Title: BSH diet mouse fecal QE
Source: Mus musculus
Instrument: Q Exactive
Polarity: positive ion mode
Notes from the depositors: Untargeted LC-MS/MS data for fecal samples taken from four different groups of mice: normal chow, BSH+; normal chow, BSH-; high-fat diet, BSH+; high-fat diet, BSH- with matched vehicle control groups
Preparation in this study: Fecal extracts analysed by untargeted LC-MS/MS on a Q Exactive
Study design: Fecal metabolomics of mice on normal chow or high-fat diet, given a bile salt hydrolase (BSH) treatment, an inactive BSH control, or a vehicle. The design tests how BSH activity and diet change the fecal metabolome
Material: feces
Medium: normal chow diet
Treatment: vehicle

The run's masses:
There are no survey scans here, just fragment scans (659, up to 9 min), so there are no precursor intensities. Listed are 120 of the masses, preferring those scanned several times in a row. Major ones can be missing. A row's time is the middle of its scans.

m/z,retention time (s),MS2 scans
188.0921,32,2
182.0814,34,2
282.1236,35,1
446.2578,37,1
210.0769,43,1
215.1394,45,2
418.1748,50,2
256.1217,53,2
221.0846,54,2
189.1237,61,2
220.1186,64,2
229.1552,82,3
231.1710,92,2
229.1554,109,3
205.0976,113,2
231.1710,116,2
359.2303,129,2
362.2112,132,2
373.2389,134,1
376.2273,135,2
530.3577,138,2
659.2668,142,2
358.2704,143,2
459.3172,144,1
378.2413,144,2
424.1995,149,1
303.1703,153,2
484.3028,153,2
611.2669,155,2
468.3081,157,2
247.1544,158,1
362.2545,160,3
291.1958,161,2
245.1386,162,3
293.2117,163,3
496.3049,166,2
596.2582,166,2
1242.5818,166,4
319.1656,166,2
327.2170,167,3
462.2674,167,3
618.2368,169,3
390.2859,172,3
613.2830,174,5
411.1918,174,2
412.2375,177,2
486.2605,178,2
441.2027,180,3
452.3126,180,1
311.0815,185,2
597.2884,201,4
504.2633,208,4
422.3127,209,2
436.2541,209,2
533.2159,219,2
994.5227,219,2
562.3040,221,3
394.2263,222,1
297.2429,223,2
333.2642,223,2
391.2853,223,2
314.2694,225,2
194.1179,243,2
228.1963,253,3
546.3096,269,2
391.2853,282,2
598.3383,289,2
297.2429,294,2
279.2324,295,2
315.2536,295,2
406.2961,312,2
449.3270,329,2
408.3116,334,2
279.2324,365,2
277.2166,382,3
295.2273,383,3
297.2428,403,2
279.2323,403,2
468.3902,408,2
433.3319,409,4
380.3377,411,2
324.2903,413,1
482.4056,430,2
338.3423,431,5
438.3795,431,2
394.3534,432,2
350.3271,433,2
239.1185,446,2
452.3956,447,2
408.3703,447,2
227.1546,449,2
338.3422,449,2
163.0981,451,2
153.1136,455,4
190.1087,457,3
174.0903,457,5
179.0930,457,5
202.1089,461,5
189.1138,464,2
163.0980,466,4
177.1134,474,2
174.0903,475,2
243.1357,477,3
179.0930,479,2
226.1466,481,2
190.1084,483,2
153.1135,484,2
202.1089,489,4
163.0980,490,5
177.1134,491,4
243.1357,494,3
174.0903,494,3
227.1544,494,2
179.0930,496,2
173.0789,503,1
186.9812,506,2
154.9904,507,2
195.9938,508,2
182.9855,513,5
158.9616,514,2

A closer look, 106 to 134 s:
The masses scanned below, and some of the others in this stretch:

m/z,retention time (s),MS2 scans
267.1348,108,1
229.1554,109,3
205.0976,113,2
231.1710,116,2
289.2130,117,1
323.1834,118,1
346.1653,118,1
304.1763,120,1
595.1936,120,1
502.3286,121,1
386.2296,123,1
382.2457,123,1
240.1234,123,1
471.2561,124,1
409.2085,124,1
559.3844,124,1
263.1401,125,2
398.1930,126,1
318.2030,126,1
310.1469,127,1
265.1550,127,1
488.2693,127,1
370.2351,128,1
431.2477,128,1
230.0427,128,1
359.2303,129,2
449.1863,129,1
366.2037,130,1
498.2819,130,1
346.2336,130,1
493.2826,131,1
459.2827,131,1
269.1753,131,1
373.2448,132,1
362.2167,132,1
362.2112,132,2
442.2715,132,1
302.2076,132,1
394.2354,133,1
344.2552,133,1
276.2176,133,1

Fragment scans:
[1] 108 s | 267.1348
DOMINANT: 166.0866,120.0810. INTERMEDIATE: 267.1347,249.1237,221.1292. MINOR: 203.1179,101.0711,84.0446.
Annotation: Likely H-Thr-Phe-OH, CC(O)C(N)C(=O)NC(Cc1ccccc1)C(=O)O or a close isomer (C13H18N2O4, [M+H]+). Likely class: Carboxylic acids and derivatives.
Peak assignments:
- 267.1347 = precursor
- 249.1237 = C13H17N2O3+ (loss of H2O)
- 221.1292 = C12H17N2O2+ (loss of CH2O2)
- 203.1179 = C12H15N2O+ (loss of CH2O2 + H2O)
- 166.0866 = C9H12NO2+
- 120.0810 = C8H10N+
- 84.0446 = C4H6NO+

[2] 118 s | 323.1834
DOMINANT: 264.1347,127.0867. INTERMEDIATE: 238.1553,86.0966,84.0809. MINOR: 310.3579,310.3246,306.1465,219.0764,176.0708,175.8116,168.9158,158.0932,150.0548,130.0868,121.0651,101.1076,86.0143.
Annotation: Ion formula probably C14H23N6O3+.
Peak assignments:
- 264.1347 = C13H18N3O3+ (loss of CH5N3)
- 238.1553 = C12H20N3O2+ (loss of C2H3N3O)
- 219.0764 = C11H11N2O3+
- 176.0708 = C10H10NO2+
- 150.0548 = C8H8NO2+
- 130.0868 = C6H12NO2+
- 127.0867 = C6H11N2O+
- 121.0651 = C8H9O+
- 101.1076 = C5H13N2+
- 86.0966 = C5H12N+
- 84.0809 = C5H10N+

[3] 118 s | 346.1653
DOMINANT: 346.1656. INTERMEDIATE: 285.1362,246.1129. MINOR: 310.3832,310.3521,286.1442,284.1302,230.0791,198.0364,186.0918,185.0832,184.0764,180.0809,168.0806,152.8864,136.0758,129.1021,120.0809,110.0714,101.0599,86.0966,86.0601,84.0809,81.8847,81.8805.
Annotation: Ranked ion formulas (unconfirmed): C19H24NO5+, score 0.81. Under C19H24NO5+: peaks explained: 286.1442 C17H20NO3+, 246.1129 C14H16NO3+, 186.0918 C12H12NO+, 168.0806 C12H10N+, 120.0809 C8H10N+, 101.0599 C5H9O2+, 86.0966 C5H12N+, 86.0601 C4H8NO+, 84.0809 C5H10N+.

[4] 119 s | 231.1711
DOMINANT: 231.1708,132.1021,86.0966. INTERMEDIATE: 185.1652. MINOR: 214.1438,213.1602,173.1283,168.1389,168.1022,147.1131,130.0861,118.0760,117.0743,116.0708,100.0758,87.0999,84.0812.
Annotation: Ion C11H23N2O3+, likely [M+H]+ of C11H22N2O3; structure open. Likely class: Carboxylic acids and derivatives.
Peak assignments:
- 231.1708 = precursor
- 214.1438 = C11H20NO3+ (loss of NH3)
- 185.1652 = C10H21N2O+ (loss of CH2O2)
- 168.1022 = C9H14NO2+
- 132.1021 = C6H14NO2+ (loss of C5H9NO)
- 86.0966 = C5H12N+

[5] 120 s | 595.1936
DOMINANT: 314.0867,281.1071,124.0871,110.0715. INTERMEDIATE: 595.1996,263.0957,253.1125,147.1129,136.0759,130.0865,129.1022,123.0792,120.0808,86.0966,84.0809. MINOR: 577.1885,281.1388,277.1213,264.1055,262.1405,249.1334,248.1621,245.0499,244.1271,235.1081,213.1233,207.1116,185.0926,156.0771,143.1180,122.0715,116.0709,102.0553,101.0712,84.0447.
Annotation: Low-mass fragments fit 156.0771 C6H10N3O2+, 147.1129 C6H15N2O2+, 136.0759 C8H10NO+, 130.0865 C6H12NO2+, 129.1022 C6H13N2O+, 124.0871 C6H10N3+, 122.0715 C6H8N3+, 120.0808 C8H10N+, 116.0709 C5H10NO2+, 110.0715 C5H8N3+, 101.0712 C4H9N2O+, 86.0966 C5H12N+, 84.0809 C5H10N+, 84.0447 C4H6NO+. Possible markers: 136.0759 (tyrosine immonium), 120.0808 (phenylalanine immonium), 110.0715 (histidine immonium).

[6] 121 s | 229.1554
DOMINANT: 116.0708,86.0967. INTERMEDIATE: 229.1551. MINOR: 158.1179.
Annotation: [M+H]+ of C11H20N2O3; a weak lead is H-Ile-Pro-OH, CCC(C)C(N)C(=O)N1CCCC1C(=O)O or something close to it. Likely class: Carboxylic acids and derivatives.
Peak assignments:
- 229.1551 = precursor
- 116.0708 = C5H10NO2+
- 86.0967 = C5H12N+
Chance of each structure for C11H20N2O3 [M+H]+:
- H-Ile-Pro-OH, CCC(C)C(N)C(=O)N1CCCC1C(=O)O (38%)
- Leucylproline, CC(C)CC(N)C(=O)N1CCCC1C(=O)O (19%)
- none of these (43%)

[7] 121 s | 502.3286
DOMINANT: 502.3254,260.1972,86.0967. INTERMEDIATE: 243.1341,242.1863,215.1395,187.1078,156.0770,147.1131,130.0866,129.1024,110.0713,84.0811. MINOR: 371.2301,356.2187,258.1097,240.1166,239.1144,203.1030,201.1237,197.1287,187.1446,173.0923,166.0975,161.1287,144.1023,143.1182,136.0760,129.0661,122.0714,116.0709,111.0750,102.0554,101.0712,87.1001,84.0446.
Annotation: Ranked ion formulas (unconfirmed): C28H44N3O5+, score 0.55. If right, neutral C28H43N3O5, [M+H]+. Under C28H44N3O5+: peaks explained: 260.1972 C12H26N3O3+, 243.1341 C11H19N2O4+, 242.1863 C12H24N3O2+, 215.1395 C10H19N2O3+, 203.1030 C8H15N2O4+, 197.1287 C10H17N2O2+, 187.1446 C9H19N2O2+, 187.1078 C8H15N2O3+, 166.0975 C8H12N3O+, 161.1287 C7H17N2O2+, 156.0770 C6H10N3O2+, 147.1131 C6H15N2O2+, 144.1023 C7H14NO2+, 136.0760 C8H10NO+, 130.0866 C6H12NO2+, 129.1024 C6H13N2O+, 129.0661 C5H9N2O2+, 116.0709 C5H10NO2+, 110.0713 C5H8N3+, 102.0554 C4H8NO2+, 101.0712 C4H9N2O+, 86.0967 C5H12N+, 84.0811 C5H10N+, 84.0446 C4H6NO+.

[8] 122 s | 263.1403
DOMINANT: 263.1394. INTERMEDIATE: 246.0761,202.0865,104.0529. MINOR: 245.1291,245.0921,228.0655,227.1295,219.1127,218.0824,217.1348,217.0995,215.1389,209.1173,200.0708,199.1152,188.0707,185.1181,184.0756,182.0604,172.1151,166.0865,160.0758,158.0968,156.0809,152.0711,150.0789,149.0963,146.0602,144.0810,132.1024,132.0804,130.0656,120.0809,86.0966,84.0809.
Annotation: Ion formula probably C14H19N2O3+. This scan alone may not settle the call.
Peak assignments:
- 263.1394 = precursor
- 245.1291 = C14H17N2O2+ (loss of H2O)
- 219.1127 = C12H15N2O2+ (loss of C2H4O)
- 218.0824 = C12H12NO3+ (loss of C2H7N)
- 217.1348 = C13H17N2O+ (loss of CH2O2)
- 209.1173 = C12H17O3+ (loss of C2H2N2)
- 202.0865 = C12H12NO2+ (loss of C2H7NO)
- 200.0708 = C12H10NO2+
- 188.0707 = C11H10NO2+ (loss of C3H9NO)
- 185.1181 = C10H17O3+ (loss of C4H2N2)
- 184.0756 = C12H10NO+
- 182.0604 = C12H8NO+
- 166.0865 = C9H12NO2+ (loss of C5H7NO)
- 160.0758 = C10H10NO+
- 158.0968 = C11H12N+
- 156.0809 = C11H10N+
- 152.0711 = C8H10NO2+
- 149.0963 = C10H13O+
- 146.0602 = C9H8NO+
- 144.0810 = C10H10N+
- 132.1024 = C6H14NO2+
- 132.0804 = C9H10N+
- 130.0656 = C9H8N+
- 120.0809 = C8H10N+
- 86.0966 = C5H12N+
- 84.0809 = C5H10N+

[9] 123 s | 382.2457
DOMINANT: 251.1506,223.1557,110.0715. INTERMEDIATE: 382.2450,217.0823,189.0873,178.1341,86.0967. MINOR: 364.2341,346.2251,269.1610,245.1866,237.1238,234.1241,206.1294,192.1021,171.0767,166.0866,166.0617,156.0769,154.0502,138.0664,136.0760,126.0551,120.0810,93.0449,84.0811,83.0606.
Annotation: Ion C18H32N5O4+, likely [M+H]+ of C18H31N5O4; structure open. Likely class: Polypeptides.
Peak assignments:
- 382.2450 = precursor
- 346.2251 = C18H28N5O2+ (loss of 2 H2O)
- 269.1610 = C12H21N4O3+
- 251.1506 = C12H19N4O2+
- 245.1866 = C12H25N2O3+
- 237.1238 = C12H17N2O3+
- 234.1241 = C12H16N3O2+
- 223.1557 = C11H19N4O+
- 206.1294 = C11H16N3O+
- 189.0873 = C7H13N2O4+
- 178.1341 = C10H16N3+
- 171.0767 = C7H11N2O3+
- 166.0866 = C9H12NO2+
- 154.0502 = C7H8NO3+
- 138.0664 = C6H8N3O+
- 136.0760 = C8H10NO+
- 126.0551 = C6H8NO2+
- 120.0810 = C8H10N+
- 110.0715 = C5H8N3+
- 86.0967 = C5H12N+
Chance of each structure for C18H31N5O4 [M+H]+:
- CC(C)CC(NC(=O)C(CC(C)C)NC(=O)C(N)Cc1cnc[nH]1)C(=O)O (16%)
- CCC(C)C(NC(=O)C(CC(C)C)NC(=O)C(N)Cc1cnc[nH]1)C(=O)O (8%)
- CCC(C)C(NC(=O)C(NC(=O)C(N)Cc1cnc[nH]1)C(C)CC)C(=O)O (8%)
- CCC(C)C(NC(=O)C(N)Cc1cnc[nH]1)C(=O)NC(CC(C)C)C(=O)O (6%)
- none of these (62%)

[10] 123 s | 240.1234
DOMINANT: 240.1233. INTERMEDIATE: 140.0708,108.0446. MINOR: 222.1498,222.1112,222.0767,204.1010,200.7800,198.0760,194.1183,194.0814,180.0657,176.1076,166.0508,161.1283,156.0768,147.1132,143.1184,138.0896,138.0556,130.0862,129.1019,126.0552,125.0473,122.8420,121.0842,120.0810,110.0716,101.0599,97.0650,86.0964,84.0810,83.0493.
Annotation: Ion C12H18NO4+, likely [M+H]+ of C12H17NO4; structure open.
Peak assignments:
- 240.1233 = precursor
- 198.0760 = C9H12NO4+ (loss of C3H6)
- 194.1183 = C11H16NO2+ (loss of CH2O2)
- 194.0814 = C10H12NO3+ (loss of C2H6O)
- 180.0657 = C9H10NO3+ (loss of C3H8O)
- 166.0508 = C8H8NO3+ (loss of C4H10O)
- 140.0708 = C7H10NO2+
- 138.0556 = C7H8NO2+
- 130.0862 = C6H12NO2+
- 126.0552 = C6H8NO2+
- 120.0810 = C8H10N+
- 108.0446 = C6H6NO+
- 101.0599 = C5H9O2+
- 86.0964 = C5H12N+
- 84.0810 = C5H10N+
- 83.0493 = C5H7O+
Chance of each structure for C12H17NO4 [M+H]+:
- 5-hydroxy-N-(3-hydroxy-4-methoxyphenyl)pentanamide, COc1ccc(NC(=O)CCCCO)cc1O (30%)
- O=C(CCCCCO)Nc1ccc(O)c(O)c1 (in silico) (4%)
- none of these (66%)

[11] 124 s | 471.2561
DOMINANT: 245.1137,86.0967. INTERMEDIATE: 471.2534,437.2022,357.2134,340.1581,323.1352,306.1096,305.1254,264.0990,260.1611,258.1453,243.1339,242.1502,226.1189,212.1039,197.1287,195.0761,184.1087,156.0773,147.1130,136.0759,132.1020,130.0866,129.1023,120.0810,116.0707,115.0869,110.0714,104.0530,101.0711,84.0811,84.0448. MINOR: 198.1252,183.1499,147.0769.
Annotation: Ion C20H35N6O7+, likely [M+H]+ of C20H34N6O7; structure open.
Peak assignments:
- 471.2534 = precursor
- 357.2134 = C16H29N4O5+
- 323.1352 = C14H19N4O5+
- 306.1096 = C16H18O6+•
- 305.1254 = C16H19NO5+•
- 264.0990 = C12H14N3O4+
- 260.1611 = C11H22N3O4+
- 258.1453 = C11H20N3O4+
- 245.1137 = C10H17N2O5+
- 243.1339 = C11H19N2O4+
- 242.1502 = C11H20N3O3+
- 226.1189 = C10H16N3O3+
- 212.1039 = C9H14N3O3+
- 197.1287 = C10H17N2O2+
- 195.0761 = C9H11N2O3+
- 184.1087 = C8H14N3O2+
- 183.1499 = C10H19N2O+
- 156.0773 = C6H10N3O2+
- 147.1130 = C6H15N2O2+
- 147.0769 = C5H11N2O3+
- 136.0759 = C8H10NO+
- 132.1020 = C6H14NO2+
- 130.0866 = C6H12NO2+
- 129.1023 = C6H13N2O+
- 120.0810 = C8H10N+
- 116.0707 = C5H10NO2+
- 115.0869 = C5H11N2O+
- 110.0714 = C5H8N3+
- 101.0711 = C4H9N2O+
- 86.0967 = C5H12N+
- 84.0811 = C5H10N+
- 84.0448 = C4H6NO+

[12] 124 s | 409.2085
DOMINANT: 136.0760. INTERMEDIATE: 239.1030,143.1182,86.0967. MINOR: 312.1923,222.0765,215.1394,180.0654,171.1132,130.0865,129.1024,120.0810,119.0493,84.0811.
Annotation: Ion C19H29N4O6+, likely [M+H]+ of C19H28N4O6; structure open. Likely class: Polypeptides.
Peak assignments:
- 239.1030 = C11H15N2O4+
- 222.0765 = C11H12NO4+
- 171.1132 = C8H15N2O2+
- 143.1182 = C7H15N2O+
- 136.0760 = C8H10NO+
- 120.0810 = C8H10N+
- 86.0967 = C5H12N+
- 84.0811 = C5H10N+

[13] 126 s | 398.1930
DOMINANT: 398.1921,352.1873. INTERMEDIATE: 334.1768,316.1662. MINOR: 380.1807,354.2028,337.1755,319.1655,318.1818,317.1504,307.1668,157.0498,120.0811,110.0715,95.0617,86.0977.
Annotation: Ion formula probably C18H28N3O7+.
Peak assignments:
- 398.1921 = precursor
- 352.1873 = C17H26N3O5+ (loss of CH2O2)
- 334.1768 = C17H24N3O4+ (loss of CH2O2 + H2O)
- 319.1655 = C17H23N2O4+ (loss of CH5NO3)
- 317.1504 = C17H21N2O4+
- 316.1662 = C17H22N3O3+
- 110.0715 = C5H8N3+

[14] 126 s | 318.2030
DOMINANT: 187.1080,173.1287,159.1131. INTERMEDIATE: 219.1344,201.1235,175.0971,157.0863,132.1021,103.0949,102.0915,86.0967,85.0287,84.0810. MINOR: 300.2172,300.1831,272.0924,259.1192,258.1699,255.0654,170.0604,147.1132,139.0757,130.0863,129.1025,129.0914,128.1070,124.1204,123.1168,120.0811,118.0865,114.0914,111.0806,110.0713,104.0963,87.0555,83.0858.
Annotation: Ion C14H28N3O5+, likely [M+H]+ of C14H27N3O5; structure open. Likely class: Carboxylic acids and derivatives.
Peak assignments:
- 258.1699 = C13H24NO4+ (loss of CH4N2O)
- 219.1344 = C9H19N2O4+ (loss of C5H9NO)
- 201.1235 = C9H17N2O3+
- 187.1080 = C8H15N2O3+
- 175.0971 = C8H15O4+
- 173.1287 = C8H17N2O2+
- 170.0604 = C11H8NO+
- 159.1131 = C7H15N2O2+
- 157.0863 = C8H13O3+
- 139.0757 = C8H11O2+
- 132.1021 = C6H14NO2+
- 130.0863 = C6H12NO2+
- 129.1025 = C6H13N2O+
- 123.1168 = C9H15+
- 120.0811 = C8H10N+
- 114.0914 = C6H12NO+
- 111.0806 = C7H11O+
- 102.0915 = C5H12NO+
- 87.0555 = C3H7N2O+
- 86.0967 = C5H12N+
- 85.0287 = C4H5O2+
- 84.0810 = C5H10N+
- 83.0858 = C6H11+
Chance of each structure for C14H27N3O5 [M+H]+:
- Ser-Val-Ile, CCC(C)C(NC(=O)C(NC(=O)C(N)CO)C(C)C)C(=O)O (14%)
- Ser-Val-Leu, CC(C)CC(NC(=O)C(NC(=O)C(N)CO)C(C)C)C(=O)O (6%)
- Ser-Leu-Val, CC(C)CC(NC(=O)C(N)CO)C(=O)NC(C(=O)O)C(C)C (5%)
- Ser-Ile-Val, CCC(C)C(NC(=O)C(N)CO)C(=O)NC(C(=O)O)C(C)C (3%)
- none of these (72%)

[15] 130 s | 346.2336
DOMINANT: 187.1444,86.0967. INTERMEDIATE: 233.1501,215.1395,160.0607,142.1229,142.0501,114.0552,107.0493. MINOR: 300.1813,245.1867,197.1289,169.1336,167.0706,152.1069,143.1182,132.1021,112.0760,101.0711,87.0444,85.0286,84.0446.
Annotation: Ion C16H32N3O5+, likely [M+H]+ of C16H31N3O5; structure open. Likely class: Polypeptides.
Peak assignments:
- 233.1501 = C10H21N2O4+
- 215.1395 = C10H19N2O3+
- 187.1444 = C9H19N2O2+
- 167.0706 = C9H11O3+
- 160.0607 = C6H10NO4+
- 143.1182 = C7H15N2O+
- 142.1229 = C8H16NO+
- 142.0501 = C6H8NO3+
- 132.1021 = C6H14NO2+
- 114.0552 = C5H8NO2+
- 107.0493 = C7H7O+
- 101.0711 = C4H9N2O+
- 86.0967 = C5H12N+

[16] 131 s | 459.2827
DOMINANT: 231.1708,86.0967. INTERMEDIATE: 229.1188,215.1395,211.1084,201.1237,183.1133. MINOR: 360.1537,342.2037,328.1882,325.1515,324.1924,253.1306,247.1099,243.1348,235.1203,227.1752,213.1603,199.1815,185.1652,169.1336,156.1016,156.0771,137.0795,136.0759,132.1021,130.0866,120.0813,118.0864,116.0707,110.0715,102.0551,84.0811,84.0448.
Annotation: Ion C21H39N4O7+, likely [M+H]+ of C21H38N4O7; structure open. Likely class: Polypeptides.
Peak assignments:
- 342.2037 = C16H28N3O5+
- 324.1924 = C16H26N3O4+
- 253.1306 = C11H17N4O3+
- 243.1348 = C11H19N2O4+
- 231.1708 = C11H23N2O3+
- 229.1188 = C10H17N2O4+
- 215.1395 = C10H19N2O3+
- 211.1084 = C10H15N2O3+
- 201.1237 = C9H17N2O3+
- 185.1652 = C10H21N2O+
- 183.1133 = C9H15N2O2+
- 169.1336 = C9H17N2O+
- 156.0771 = C6H10N3O2+
- 136.0759 = C8H10NO+
- 118.0864 = C5H12NO2+
- 110.0715 = C5H8N3+
- 102.0551 = C4H8NO2+
- 86.0967 = C5H12N+
- 84.0811 = C5H10N+
Chance of each structure for C21H38N4O7 [M+H]+:
- CC(C)CC(NC(=O)C(NC(=O)C(N)CCC(=O)O)C(C)C)C(=O)NC(C(=O)O)C(C)C (in silico) (16%)
- none of these (84%)

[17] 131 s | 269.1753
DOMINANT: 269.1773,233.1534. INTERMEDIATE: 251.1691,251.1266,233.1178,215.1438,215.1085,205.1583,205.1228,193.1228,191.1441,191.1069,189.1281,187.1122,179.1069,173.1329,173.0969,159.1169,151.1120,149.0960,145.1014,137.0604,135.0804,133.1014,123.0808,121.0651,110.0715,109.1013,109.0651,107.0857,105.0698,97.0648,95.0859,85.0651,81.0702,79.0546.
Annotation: The ion is C15H25O4+.
Peak assignments:
- 269.1773 = precursor
- 233.1534 = C15H21O2+ (loss of 2 H2O)
- 215.1438 = C15H19O+ (loss of 3 H2O)
- 205.1583 = C14H21O+ (loss of CH2O2 + H2O)
- 205.1228 = C13H17O2+
- 193.1228 = C12H17O2+ (loss of C3H8O2)
- 191.1441 = C13H19O+ (loss of C2H6O3)
- 191.1069 = C12H15O2+
- 189.1281 = C13H17O+
- 187.1122 = C13H15O+
- 179.1069 = C11H15O2+ (loss of C4H10O2)
- 173.1329 = C13H17+
- 173.0969 = C12H13O+
- 159.1169 = C12H15+
- 151.1120 = C10H15O+
- 149.0960 = C10H13O+
- 145.1014 = C11H13+
- 137.0604 = C8H9O2+
- 135.0804 = C9H11O+
- 133.1014 = C10H13+
- 123.0808 = C8H11O+
- 121.0651 = C8H9O+
- 109.1013 = C8H13+
- 109.0651 = C7H9O+
- 107.0857 = C8H11+
- 105.0698 = C8H9+
- 97.0648 = C6H9O+
- 95.0859 = C7H11+
- 85.0651 = C5H9O+
- 81.0702 = C6H9+
- 79.0546 = C6H7+

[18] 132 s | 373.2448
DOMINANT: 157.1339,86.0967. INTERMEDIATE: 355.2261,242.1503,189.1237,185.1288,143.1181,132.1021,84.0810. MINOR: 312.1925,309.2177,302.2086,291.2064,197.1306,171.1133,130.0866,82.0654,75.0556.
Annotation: Ion C17H33N4O5+, likely [M+H]+ of C17H32N4O5; structure open. Likely class: Polypeptides.
Peak assignments:
- 312.1925 = C15H26N3O4+ (loss of C2H7NO)
- 242.1503 = C11H20N3O3+
- 189.1237 = C8H17N2O3+
- 185.1288 = C9H17N2O2+
- 171.1133 = C8H15N2O2+
- 157.1339 = C8H17N2O+
- 143.1181 = C7H15N2O+
- 132.1021 = C6H14NO2+
- 86.0967 = C5H12N+
- 84.0810 = C5H10N+
- 82.0654 = C5H8N+

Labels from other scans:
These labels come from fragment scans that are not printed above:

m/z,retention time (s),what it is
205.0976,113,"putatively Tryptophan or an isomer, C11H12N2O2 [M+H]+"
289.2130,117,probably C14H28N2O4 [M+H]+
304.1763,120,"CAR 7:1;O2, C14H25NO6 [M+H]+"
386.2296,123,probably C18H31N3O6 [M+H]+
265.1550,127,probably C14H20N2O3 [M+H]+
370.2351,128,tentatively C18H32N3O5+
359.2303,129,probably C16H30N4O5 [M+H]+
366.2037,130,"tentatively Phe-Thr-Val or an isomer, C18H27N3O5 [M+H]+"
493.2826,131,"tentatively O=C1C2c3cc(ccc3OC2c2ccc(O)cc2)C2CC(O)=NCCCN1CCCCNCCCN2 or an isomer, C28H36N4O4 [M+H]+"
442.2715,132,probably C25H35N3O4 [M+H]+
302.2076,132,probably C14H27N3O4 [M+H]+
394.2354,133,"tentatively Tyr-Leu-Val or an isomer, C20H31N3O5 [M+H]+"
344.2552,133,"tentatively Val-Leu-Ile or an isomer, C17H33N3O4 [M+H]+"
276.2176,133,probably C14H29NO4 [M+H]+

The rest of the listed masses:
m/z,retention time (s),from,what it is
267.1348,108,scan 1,"likely H-Thr-Phe-OH or an isomer, C13H18N2O4 [M+H]+"
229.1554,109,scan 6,"tentatively H-Ile-Pro-OH or an isomer, C11H20N2O3 [M+H]+"
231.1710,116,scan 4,probably C11H22N2O3 [M+H]+
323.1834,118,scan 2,tentatively C14H23N6O3+
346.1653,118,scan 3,unknown
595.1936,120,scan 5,unknown
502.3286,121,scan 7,unknown
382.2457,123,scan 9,probably C18H31N5O4 [M+H]+
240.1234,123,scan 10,probably C12H17NO4 [M+H]+
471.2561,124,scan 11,probably C20H34N6O7 [M+H]+
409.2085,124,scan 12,probably C19H28N4O6 [M+H]+
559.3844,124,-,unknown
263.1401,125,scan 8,tentatively C14H19N2O3+
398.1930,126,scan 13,tentatively C18H28N3O7+
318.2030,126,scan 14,probably C14H27N3O5 [M+H]+
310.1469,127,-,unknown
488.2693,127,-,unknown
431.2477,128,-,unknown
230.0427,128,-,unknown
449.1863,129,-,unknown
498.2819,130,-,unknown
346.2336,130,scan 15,probably C16H31N3O5 [M+H]+
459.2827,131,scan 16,probably C21H38N4O7 [M+H]+
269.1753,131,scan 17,C15H25O4+
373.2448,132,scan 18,probably C17H32N4O5 [M+H]+
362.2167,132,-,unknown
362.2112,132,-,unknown